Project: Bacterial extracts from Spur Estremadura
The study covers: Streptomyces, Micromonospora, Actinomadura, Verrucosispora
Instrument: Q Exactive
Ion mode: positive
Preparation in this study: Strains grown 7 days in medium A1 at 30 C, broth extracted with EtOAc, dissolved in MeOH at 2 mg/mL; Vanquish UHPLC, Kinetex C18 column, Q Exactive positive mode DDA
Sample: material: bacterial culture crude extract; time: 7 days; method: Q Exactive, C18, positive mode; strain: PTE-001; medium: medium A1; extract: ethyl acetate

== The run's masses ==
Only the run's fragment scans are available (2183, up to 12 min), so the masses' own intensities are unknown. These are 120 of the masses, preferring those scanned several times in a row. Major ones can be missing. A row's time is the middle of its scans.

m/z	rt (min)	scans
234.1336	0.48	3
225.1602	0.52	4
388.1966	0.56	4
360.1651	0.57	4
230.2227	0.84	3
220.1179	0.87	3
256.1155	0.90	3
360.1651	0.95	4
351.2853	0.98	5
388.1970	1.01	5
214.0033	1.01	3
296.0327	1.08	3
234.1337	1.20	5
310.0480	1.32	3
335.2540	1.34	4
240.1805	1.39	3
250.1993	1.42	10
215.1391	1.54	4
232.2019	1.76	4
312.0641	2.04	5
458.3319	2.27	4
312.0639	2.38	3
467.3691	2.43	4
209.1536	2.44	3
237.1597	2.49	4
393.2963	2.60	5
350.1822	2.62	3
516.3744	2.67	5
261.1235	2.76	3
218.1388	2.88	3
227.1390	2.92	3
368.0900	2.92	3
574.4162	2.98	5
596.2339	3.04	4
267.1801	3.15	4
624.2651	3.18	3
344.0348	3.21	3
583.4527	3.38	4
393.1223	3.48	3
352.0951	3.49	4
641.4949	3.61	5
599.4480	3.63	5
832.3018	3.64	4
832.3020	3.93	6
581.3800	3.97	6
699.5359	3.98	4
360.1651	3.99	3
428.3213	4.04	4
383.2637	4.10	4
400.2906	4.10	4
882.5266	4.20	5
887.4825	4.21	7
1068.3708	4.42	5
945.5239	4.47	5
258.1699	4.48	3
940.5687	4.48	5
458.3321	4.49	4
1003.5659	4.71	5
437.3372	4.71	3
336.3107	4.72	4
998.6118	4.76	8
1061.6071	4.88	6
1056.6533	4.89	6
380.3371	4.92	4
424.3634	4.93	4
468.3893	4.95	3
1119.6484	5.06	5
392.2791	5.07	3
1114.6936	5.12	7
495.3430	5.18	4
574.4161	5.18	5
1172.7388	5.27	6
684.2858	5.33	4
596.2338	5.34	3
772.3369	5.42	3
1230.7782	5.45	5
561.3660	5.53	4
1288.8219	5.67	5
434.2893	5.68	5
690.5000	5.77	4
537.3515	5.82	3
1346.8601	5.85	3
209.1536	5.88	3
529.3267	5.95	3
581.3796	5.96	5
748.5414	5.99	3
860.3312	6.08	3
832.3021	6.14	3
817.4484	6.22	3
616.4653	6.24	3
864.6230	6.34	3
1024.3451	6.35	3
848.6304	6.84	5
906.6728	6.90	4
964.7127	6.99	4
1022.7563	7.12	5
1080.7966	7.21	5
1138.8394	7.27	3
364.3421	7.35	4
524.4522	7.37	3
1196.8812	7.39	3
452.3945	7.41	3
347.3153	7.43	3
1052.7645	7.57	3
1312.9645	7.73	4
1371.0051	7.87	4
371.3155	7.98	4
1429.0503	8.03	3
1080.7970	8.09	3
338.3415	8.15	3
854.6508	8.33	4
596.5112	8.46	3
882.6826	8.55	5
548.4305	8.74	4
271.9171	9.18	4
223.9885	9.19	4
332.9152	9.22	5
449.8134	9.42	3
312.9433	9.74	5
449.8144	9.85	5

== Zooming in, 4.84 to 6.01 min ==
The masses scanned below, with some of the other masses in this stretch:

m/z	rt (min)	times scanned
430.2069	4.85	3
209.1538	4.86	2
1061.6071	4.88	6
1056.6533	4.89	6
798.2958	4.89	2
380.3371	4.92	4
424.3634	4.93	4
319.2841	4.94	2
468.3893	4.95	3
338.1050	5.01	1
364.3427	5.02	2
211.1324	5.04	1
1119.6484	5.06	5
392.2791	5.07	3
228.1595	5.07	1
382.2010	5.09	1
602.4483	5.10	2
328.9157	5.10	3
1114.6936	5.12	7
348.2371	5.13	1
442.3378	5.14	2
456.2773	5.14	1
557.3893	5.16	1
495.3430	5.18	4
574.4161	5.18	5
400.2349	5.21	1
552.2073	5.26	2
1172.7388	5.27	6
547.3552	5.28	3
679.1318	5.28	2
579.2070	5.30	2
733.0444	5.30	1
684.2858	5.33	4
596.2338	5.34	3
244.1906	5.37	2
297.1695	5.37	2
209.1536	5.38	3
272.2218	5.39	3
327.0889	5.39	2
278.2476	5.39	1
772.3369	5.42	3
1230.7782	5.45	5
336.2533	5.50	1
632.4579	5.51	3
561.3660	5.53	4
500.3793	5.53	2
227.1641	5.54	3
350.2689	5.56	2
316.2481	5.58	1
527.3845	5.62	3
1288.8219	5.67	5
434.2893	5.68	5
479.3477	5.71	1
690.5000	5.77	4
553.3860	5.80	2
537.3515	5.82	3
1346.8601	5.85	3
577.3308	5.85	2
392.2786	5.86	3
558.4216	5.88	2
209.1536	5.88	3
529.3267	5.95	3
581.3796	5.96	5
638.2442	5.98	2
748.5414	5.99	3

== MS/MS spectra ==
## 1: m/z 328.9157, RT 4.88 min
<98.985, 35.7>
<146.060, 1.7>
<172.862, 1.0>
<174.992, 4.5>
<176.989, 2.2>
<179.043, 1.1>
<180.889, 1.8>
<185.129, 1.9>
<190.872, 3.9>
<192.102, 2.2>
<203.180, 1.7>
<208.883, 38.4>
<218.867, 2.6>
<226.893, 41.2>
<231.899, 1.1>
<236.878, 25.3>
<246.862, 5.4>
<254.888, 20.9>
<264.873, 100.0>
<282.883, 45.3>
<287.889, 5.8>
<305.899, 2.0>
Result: Reads as inorganic or metal-containing ion. (p = 0.80)

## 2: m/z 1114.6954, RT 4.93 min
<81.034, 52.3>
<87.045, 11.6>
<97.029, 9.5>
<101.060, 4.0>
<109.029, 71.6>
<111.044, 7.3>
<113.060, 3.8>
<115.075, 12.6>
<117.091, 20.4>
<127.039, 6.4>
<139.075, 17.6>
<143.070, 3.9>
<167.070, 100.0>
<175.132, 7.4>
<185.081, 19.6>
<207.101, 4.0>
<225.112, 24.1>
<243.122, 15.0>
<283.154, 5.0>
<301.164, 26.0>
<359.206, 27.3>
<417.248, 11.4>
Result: Low-mass fragments fit 127.039 C6H7O3+, 117.091 C6H13O2+, 115.075 C6H11O2+, 111.044 C6H7O2+, 109.029 C6H5O2+, 97.029 C5H5O2+, 81.034 C5H5O+.

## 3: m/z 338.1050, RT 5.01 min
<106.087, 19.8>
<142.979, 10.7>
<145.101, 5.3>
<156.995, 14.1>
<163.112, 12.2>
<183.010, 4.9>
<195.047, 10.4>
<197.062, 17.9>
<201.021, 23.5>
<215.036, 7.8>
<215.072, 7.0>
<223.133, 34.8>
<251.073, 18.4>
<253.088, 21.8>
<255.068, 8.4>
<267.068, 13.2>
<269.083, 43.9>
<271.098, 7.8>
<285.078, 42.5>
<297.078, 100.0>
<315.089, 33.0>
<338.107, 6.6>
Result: Low-mass fragments fit 163.112 C11H15O+, 145.101 C11H13+, 106.087 C4H12NO2+.

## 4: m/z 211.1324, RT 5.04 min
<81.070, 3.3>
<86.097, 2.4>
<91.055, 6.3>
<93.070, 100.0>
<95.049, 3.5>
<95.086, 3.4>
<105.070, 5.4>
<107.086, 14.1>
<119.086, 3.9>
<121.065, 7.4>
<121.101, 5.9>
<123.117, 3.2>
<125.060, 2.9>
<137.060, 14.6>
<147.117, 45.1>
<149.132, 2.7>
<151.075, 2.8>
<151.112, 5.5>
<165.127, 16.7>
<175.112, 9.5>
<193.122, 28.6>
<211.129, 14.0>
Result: Level 3: related to the [M+H]+ ion of Loliolide, CC1(C)CC(O)CC2(C)OC(=O)C=C12, with +CH2 (+14.0157 Da). So [M+H]+ of C12H18O3. The scaffold is a hypothesis.
Fragment ions:
81.070 C6H9+
91.055 C7H7+
93.070 C7H9+
95.049 C6H7O+
95.086 C7H11+
105.070 C8H9+
107.086 C8H11+
119.086 C9H11+
121.065 C8H9O+
121.101 C9H13+
123.117 C9H15+
137.060 C8H9O2+
147.117 C11H15+
149.132 C11H17+
151.075 C9H11O2+
151.112 C10H15O+
165.127 C11H17O+
175.112 C12H15O+
193.122 C12H17O2+

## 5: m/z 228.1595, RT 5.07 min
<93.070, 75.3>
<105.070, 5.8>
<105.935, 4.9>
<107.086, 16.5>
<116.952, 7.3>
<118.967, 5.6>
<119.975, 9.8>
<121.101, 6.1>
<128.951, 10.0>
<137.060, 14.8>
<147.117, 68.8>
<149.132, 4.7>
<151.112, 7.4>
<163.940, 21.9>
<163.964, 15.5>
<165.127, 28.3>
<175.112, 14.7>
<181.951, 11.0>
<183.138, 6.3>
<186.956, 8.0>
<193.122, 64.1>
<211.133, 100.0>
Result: Comes out with scan 4, and together they fit one molecule, C12H18O3, as [M+H]+ there and [M+NH4]+ here. The ion is then C12H22NO3+.
Fragment ions:
93.070 C7H9+
105.070 C8H9+
107.086 C8H11+
121.101 C9H13+
147.117 C11H15+
149.132 C11H17+
151.112 C10H15O+
165.127 C11H17O+
175.112 C12H15O+
183.138 C11H19O2+
193.122 C12H17O2+
211.133 C12H19O3+

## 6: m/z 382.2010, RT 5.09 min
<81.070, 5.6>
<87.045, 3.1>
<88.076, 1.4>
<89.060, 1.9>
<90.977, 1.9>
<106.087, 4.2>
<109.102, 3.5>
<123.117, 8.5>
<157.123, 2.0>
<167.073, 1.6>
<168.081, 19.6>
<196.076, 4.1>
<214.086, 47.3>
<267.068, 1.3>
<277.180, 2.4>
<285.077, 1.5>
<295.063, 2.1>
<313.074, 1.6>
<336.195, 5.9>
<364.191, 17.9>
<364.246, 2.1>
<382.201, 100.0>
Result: C23H28NO4+; most likely C23H27NO4 as [M+H]+. No structure assigned. (p = 0.81).
Fragment ions:
81.070 C6H9+
87.045 C4H7O2+
106.087 C4H12NO2+
109.102 C8H13+
123.117 C9H15+
157.123 C9H17O2+
168.081 C12H10N+
196.076 C13H10NO+
214.086 C13H12NO2+
277.180 C17H25O3+
336.195 C22H26NO2+
364.191 C23H26NO3+
382.201 C23H28NO4+ (precursor)

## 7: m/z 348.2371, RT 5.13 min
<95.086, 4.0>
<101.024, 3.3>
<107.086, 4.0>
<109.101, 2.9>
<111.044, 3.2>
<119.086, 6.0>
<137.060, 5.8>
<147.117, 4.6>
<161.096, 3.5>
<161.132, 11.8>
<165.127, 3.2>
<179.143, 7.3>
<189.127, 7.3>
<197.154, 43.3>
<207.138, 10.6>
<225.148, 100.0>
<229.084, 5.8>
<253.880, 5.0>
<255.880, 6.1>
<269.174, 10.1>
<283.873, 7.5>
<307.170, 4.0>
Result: Low-mass fragments fit 161.132 C12H17+, 137.060 C8H9O2+, 119.086 C9H11+. Formula candidates: C17H34NO6+ 0.10.

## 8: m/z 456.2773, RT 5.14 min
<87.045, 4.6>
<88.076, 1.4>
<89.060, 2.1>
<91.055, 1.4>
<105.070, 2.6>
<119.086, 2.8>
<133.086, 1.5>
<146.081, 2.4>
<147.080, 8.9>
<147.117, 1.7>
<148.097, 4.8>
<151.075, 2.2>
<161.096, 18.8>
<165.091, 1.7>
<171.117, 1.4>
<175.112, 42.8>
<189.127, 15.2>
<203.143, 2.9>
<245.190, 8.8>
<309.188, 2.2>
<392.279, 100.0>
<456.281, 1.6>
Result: Formula candidates: C24H42NO5S+ 0.85. Assuming C24H42NO5S+: assigned ions: 392.279 C23H38NO4+, 245.190 C17H25O+, 189.127 C13H17O+, 175.112 C12H15O+, 161.096 C11H13O+, 148.097 C6H14NO3+, 147.080 C10H11O+, 87.045 C4H7O2+.

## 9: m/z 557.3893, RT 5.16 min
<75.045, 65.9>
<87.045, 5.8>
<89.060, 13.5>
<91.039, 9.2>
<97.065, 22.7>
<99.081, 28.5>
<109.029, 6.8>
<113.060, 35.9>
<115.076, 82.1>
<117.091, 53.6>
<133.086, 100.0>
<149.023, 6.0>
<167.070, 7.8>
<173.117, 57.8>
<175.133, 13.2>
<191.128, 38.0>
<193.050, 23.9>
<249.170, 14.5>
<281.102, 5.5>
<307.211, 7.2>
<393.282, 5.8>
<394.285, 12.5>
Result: C27H57O11+; most likely C27H56O11 as [M+H]+. No structure assigned. (p = 0.95).
Fragment ions:
75.045 C3H7O2+
87.045 C4H7O2+
89.060 C4H9O2+
91.039 C3H7O3+
97.065 C6H9O+
99.081 C6H11O+
109.029 C6H5O2+
113.060 C6H9O2+
115.076 C6H11O2+
117.091 C6H13O2+
133.086 C6H13O3+
149.023 C8H5O3+
167.070 C9H11O3+
173.117 C9H17O3+
175.133 C9H19O3+
191.128 C9H19O4+
193.050 C10H9O4+
249.170 C12H25O5+
307.211 C15H31O6+

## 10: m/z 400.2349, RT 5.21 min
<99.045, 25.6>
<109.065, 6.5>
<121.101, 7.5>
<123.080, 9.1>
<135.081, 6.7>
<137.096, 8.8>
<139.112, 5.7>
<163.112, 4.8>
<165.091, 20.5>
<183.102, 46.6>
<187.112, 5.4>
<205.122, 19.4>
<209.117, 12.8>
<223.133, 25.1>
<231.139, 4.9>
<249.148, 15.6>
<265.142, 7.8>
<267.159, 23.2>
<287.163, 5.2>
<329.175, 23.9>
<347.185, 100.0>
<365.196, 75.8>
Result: Low-mass fragments fit 165.091 C10H13O2+, 139.112 C9H15O+, 137.096 C9H13O+, 135.081 C9H11O+, 123.080 C8H11O+, 121.101 C9H13+, 109.065 C7H9O+, 99.045 C5H7O2+.

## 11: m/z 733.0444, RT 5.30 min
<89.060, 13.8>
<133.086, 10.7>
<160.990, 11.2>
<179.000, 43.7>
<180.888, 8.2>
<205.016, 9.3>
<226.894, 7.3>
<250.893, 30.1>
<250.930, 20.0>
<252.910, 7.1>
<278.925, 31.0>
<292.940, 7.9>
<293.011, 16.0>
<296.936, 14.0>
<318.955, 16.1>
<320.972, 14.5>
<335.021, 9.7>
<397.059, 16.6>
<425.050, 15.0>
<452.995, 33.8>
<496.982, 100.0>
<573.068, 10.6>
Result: Low-mass fragments fit 133.086 C6H13O3+, 89.060 C4H9O2+.

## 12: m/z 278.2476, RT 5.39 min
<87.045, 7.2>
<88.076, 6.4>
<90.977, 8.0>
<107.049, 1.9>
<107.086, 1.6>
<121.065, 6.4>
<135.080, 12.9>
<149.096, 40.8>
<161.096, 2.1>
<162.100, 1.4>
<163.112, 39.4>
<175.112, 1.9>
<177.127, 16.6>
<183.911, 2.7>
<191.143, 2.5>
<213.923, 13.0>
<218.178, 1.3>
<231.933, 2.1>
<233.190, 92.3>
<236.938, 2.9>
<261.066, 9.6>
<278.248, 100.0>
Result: Ion formula C18H32NO+; adduct and structure open. (p = 0.96).
Fragment ions:
88.076 C4H10NO+
121.065 C8H9O+
135.080 C9H11O+
149.096 C10H13O+
163.112 C11H15O+
177.127 C12H17O+
233.190 C16H25O+
278.248 C18H32NO+ (precursor)

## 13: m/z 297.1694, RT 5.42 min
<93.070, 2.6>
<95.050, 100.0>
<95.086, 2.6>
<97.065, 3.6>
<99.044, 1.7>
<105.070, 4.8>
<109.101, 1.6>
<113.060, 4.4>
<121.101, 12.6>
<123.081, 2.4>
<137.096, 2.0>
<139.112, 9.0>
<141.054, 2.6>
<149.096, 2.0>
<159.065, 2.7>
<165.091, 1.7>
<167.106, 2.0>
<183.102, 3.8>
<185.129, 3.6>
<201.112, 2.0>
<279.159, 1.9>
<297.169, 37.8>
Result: Ion formula C16H25O5+; adduct and structure open. (p = 1.00).
Fragment ions:
95.050 C6H7O+
105.070 C8H9+
113.060 C6H9O2+
121.101 C9H13+
139.112 C9H15O+
297.169 C16H25O5+ (precursor)

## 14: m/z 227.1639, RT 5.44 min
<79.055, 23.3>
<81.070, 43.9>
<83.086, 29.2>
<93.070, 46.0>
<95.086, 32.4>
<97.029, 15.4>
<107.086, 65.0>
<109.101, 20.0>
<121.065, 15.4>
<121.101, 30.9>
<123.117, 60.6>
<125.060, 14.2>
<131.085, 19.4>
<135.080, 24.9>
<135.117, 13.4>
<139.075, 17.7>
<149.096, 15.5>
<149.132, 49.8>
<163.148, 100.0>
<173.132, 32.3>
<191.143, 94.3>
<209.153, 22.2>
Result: C13H23O3+; most likely C13H22O3 as [M+H]+. No structure assigned. (p = 0.84).
Fragment ions:
79.055 C6H7+
81.070 C6H9+
83.086 C6H11+
93.070 C7H9+
95.086 C7H11+
97.029 C5H5O2+
107.086 C8H11+
109.101 C8H13+
121.065 C8H9O+
121.101 C9H13+
123.117 C9H15+
125.060 C7H9O2+
131.085 C10H11+
135.117 C10H15+
139.075 C8H11O2+
149.096 C10H13O+
149.132 C11H17+
163.148 C12H19+
173.132 C13H17+
191.143 C13H19O+
209.153 C13H21O2+

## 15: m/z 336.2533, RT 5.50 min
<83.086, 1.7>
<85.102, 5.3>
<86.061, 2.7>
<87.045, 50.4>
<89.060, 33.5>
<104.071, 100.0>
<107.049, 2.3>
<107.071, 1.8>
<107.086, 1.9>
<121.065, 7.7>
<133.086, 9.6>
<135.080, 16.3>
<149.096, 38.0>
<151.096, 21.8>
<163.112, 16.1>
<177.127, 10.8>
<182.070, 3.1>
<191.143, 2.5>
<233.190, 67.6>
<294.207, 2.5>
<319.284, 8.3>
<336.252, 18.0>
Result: Ion formula C20H34NO3+; adduct and structure open. (p = 0.98).
Fragment ions:
85.102 C6H13+
87.045 C4H7O2+
104.071 C4H10NO2+
121.065 C8H9O+
135.080 C9H11O+
149.096 C10H13O+
163.112 C11H15O+
177.127 C12H17O+
233.190 C16H25O+
336.252 C20H34NO3+ (precursor)

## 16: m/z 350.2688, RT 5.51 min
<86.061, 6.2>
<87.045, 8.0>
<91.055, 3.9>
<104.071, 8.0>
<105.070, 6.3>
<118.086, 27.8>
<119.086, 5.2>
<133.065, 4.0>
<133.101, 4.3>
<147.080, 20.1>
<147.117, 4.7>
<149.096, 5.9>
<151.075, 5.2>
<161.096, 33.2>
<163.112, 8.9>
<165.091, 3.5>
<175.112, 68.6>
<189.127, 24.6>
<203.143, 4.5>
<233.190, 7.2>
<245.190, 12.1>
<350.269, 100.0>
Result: Best ion formula, uncertain: C21H36NO3+. (p = 0.88).
Fragment ions:
86.061 C4H8NO+
87.045 C4H7O2+
91.055 C7H7+
104.071 C4H10NO2+
105.070 C8H9+
118.086 C5H12NO2+
119.086 C9H11+
133.065 C9H9O+
133.101 C10H13+
147.080 C10H11O+
147.117 C11H15+
149.096 C10H13O+
151.075 C9H11O2+
161.096 C11H13O+
163.112 C11H15O+
165.091 C10H13O2+
175.112 C12H15O+
189.127 C13H17O+
203.143 C14H19O+
233.190 C16H25O+
245.190 C17H25O+
350.269 C21H36NO3+ (precursor)

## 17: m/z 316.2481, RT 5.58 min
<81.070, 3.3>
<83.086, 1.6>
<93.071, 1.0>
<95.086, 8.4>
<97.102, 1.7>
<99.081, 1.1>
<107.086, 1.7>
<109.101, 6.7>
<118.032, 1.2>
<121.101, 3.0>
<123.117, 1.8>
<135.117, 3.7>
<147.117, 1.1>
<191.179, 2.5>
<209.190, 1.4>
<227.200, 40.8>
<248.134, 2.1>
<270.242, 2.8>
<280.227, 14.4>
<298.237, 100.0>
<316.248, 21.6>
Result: Ion formula C17H34NO4+; adduct and structure open. (p = 0.99).
Fragment ions:
95.086 C7H11+
109.101 C8H13+
227.200 C14H27O2+
280.227 C17H30NO2+
298.237 C17H32NO3+
316.248 C17H34NO4+ (precursor)

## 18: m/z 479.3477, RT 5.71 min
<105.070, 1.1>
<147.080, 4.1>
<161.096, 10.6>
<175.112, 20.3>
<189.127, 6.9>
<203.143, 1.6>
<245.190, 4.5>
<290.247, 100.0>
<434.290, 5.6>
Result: Level 4: C27H47N2O5+.
Fragment ions:
147.080 C10H11O+
161.096 C11H13O+
175.112 C12H15O+
189.127 C13H17O+
245.190 C17H25O+
290.247 C19H32NO+
434.290 C25H40NO5+

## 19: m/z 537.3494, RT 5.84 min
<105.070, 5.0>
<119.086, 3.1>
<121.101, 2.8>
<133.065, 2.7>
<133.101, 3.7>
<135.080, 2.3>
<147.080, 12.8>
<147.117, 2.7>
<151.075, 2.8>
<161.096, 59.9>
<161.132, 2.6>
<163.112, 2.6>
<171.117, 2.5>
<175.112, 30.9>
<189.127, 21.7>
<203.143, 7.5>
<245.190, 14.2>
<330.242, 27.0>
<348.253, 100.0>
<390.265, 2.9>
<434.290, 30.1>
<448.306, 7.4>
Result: Low-mass fragments fit 105.070 C8H9+. Formula candidates: C24H49N4O9+ 0.13.

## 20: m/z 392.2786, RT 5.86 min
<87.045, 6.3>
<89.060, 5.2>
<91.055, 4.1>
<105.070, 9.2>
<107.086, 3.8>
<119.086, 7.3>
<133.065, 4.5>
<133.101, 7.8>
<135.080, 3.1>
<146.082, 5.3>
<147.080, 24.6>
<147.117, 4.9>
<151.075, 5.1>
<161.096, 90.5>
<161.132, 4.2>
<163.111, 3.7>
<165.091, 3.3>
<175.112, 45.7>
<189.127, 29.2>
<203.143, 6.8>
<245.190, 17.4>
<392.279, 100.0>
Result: Formula candidates: C23H38NO4+ 0.72. Assuming C23H38NO4+: assigned ions: 245.190 C17H25O+, 203.143 C14H19O+, 189.127 C13H17O+, 175.112 C12H15O+, 163.111 C11H15O+, 161.132 C12H17+, 161.096 C11H13O+, 151.075 C9H11O2+, 147.117 C11H15+, 147.080 C10H11O+, 146.082 C6H12NO3+, 133.101 C10H13+, 133.065 C9H9O+, 119.086 C9H11+, 107.086 C8H11+, 105.070 C8H9+, 91.055 C7H7+, 87.045 C4H7O2+. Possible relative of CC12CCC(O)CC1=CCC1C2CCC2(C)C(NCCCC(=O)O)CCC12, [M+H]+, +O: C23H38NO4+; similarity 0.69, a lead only.

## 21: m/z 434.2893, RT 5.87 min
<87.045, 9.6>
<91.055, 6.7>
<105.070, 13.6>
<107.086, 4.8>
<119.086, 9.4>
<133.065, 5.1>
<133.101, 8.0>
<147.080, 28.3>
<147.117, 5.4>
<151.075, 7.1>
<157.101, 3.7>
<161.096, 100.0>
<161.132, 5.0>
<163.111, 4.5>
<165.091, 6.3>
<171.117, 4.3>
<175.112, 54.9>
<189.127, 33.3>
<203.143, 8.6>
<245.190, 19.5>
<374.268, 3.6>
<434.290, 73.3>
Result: Formula candidates: C25H40NO5+ 0.90. Assuming C25H40NO5+: assigned ions: 245.190 C17H25O+, 203.143 C14H19O+, 189.127 C13H17O+, 175.112 C12H15O+, 171.117 C13H15+, 165.091 C10H13O2+, 163.111 C11H15O+, 161.132 C12H17+, 161.096 C11H13O+, 151.075 C9H11O2+, 147.117 C11H15+, 147.080 C10H11O+, 133.101 C10H13+, 133.065 C9H9O+, 119.086 C9H11+, 107.086 C8H11+, 105.070 C8H9+, 91.055 C7H7+, 87.045 C4H7O2+. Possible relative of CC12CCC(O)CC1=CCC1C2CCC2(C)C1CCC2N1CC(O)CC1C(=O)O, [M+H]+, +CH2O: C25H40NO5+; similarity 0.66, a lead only.

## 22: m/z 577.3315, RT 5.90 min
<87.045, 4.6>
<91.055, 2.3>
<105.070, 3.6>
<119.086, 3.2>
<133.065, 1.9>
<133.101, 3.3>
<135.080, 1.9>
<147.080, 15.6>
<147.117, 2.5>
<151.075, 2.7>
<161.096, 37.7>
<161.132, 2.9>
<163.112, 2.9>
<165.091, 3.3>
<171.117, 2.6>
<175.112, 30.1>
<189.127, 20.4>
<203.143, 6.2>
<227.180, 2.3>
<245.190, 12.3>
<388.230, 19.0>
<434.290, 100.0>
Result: Not annotated.

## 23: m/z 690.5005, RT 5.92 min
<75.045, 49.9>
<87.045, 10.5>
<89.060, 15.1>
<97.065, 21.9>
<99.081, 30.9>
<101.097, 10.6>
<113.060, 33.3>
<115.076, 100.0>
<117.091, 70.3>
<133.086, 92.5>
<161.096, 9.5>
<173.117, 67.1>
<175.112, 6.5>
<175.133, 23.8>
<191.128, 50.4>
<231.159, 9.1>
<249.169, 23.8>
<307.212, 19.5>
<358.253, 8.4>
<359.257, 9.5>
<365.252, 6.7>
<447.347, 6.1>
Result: C33H72NO13+; most likely C33H68O13 as [M+NH4]+. No structure assigned. (p = 0.83).
Fragment ions:
75.045 C3H7O2+
87.045 C4H7O2+
89.060 C4H9O2+
97.065 C6H9O+
99.081 C6H11O+
101.097 C6H13O+
113.060 C6H9O2+
115.076 C6H11O2+
117.091 C6H13O2+
133.086 C6H13O3+
161.096 C11H13O+
173.117 C9H17O3+
175.112 C12H15O+
175.133 C9H19O3+
191.128 C9H19O4+
231.159 C12H23O4+
249.169 C12H25O5+
307.212 C15H31O6+
358.253 C26H32N+
365.252 C18H37O7+

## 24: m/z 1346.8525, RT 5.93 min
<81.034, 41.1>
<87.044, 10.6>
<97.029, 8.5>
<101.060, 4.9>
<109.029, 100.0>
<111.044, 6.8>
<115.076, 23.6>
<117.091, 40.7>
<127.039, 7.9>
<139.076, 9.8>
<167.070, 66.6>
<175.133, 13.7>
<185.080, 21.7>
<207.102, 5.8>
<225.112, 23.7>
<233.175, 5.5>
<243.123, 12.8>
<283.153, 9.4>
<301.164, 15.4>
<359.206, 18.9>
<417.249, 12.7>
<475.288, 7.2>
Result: Low-mass fragments fit 167.070 C9H11O3+, 139.076 C8H11O2+, 127.039 C6H7O3+, 117.091 C6H13O2+, 115.076 C6H11O2+, 111.044 C6H7O2+, 109.029 C6H5O2+, 97.029 C5H5O2+, 87.044 C4H7O2+.

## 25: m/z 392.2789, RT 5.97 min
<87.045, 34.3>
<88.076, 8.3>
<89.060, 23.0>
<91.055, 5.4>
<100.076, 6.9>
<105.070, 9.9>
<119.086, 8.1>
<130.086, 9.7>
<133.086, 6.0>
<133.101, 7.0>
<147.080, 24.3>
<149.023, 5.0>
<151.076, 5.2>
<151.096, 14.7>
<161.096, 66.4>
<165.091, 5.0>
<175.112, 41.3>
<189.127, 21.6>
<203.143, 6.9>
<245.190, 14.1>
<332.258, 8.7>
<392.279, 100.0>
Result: Best ion formula, uncertain: C23H38NO4+. Another ion of the same compound would help confirm this. (p = 0.58).
Fragment ions:
87.045 C4H7O2+
88.076 C4H10NO+
91.055 C7H7+
100.076 C5H10NO+
105.070 C8H9+
119.086 C9H11+
130.086 C6H12NO2+
133.101 C10H13+
147.080 C10H11O+
149.023 C8H5O3+
151.076 C9H11O2+
151.096 C6H15O4+
161.096 C11H13O+
165.091 C10H13O2+
175.112 C12H15O+
189.127 C13H17O+
203.143 C14H19O+
245.190 C17H25O+
332.258 C21H34NO2+
392.279 C23H38NO4+ (precursor)

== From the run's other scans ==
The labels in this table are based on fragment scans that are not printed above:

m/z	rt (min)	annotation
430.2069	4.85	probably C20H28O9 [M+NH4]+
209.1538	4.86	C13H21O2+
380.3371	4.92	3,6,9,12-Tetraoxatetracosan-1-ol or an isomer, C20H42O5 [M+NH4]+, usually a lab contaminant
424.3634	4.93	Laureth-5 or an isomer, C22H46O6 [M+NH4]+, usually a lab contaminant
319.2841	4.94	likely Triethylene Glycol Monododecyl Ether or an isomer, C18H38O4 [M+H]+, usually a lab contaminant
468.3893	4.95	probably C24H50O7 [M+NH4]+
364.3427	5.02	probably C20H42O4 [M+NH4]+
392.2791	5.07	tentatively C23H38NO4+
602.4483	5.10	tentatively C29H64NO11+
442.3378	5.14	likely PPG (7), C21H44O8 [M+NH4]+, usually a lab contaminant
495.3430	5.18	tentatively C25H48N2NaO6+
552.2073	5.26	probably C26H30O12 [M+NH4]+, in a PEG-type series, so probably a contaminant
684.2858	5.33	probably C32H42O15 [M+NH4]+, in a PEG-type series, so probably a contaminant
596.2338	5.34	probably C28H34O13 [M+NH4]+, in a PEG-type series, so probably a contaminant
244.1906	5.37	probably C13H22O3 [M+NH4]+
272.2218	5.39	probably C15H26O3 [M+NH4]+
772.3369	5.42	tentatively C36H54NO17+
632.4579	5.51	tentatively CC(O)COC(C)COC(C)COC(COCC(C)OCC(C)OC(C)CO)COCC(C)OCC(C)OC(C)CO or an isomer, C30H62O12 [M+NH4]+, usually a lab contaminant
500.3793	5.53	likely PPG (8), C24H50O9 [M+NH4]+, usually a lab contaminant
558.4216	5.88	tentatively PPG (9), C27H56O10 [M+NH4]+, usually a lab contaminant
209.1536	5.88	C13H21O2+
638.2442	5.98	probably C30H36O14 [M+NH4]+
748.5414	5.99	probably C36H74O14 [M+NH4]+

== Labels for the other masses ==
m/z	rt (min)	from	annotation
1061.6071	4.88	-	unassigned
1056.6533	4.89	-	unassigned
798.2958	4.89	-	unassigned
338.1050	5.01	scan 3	unassigned
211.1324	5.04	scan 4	probably C12H18O3 [M+H]+
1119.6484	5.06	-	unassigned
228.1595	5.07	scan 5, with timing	probably [M+NH4]+ of the molecule that gives 211.1324 (C12H18O3)
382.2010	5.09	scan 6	probably C23H27NO4 [M+H]+
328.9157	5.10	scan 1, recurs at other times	probably an inorganic or metal-containing ion (perhaps background, or a peak's tail)
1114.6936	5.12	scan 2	unassigned
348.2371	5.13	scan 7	unassigned
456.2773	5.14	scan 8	unassigned
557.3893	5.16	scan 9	probably C27H56O11 [M+H]+
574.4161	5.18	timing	probably [M+NH4]+ of the molecule that gives 557.3893 (C27H56O11)
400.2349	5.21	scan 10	unassigned
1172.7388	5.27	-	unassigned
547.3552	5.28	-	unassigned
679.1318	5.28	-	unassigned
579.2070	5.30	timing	probably [M+H]+ of the molecule that gives 596.2338 (C28H34O13), in a PEG-type series, so probably a contaminant
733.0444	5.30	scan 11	unassigned
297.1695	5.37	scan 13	C16H25O5+
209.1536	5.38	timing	probably [M+H-H2O]+ of the molecule that gives 244.1906 (C13H22O3)
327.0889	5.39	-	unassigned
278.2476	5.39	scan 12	C18H32NO+
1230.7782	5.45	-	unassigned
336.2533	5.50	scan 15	C20H34NO3+
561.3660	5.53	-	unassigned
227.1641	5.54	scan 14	probably C13H22O3 [M+H]+
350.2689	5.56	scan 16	tentatively C21H36NO3+
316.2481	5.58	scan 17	C17H34NO4+
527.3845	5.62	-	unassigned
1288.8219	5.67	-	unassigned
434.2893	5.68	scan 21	unassigned
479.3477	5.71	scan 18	C27H47N2O5+
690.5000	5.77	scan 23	probably C33H68O13 [M+NH4]+
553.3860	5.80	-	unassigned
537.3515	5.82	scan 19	unassigned
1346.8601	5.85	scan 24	unassigned
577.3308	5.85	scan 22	unassigned
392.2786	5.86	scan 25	tentatively C23H38NO4+
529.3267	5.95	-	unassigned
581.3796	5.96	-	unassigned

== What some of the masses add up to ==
- At 5.04 min, 2 masses probably come from one molecule, C12H18O3: 211.1324 [M+H]+ and 228.1595 [M+NH4]+.
- At 5.16 min, 2 masses probably come from one molecule, C27H56O11: 557.3893 [M+H]+ and 574.4161 [M+NH4]+.
- At 5.34 min, 2 masses probably come from one molecule, C28H34O13, in a PEG-type series, so probably a contaminant: 596.2338 [M+NH4]+ and 579.2070 [M+H]+.
- At 5.37 min, 2 masses probably come from one molecule, C13H22O3: 244.1906 [M+NH4]+ and 209.1536 [M+H-H2O]+.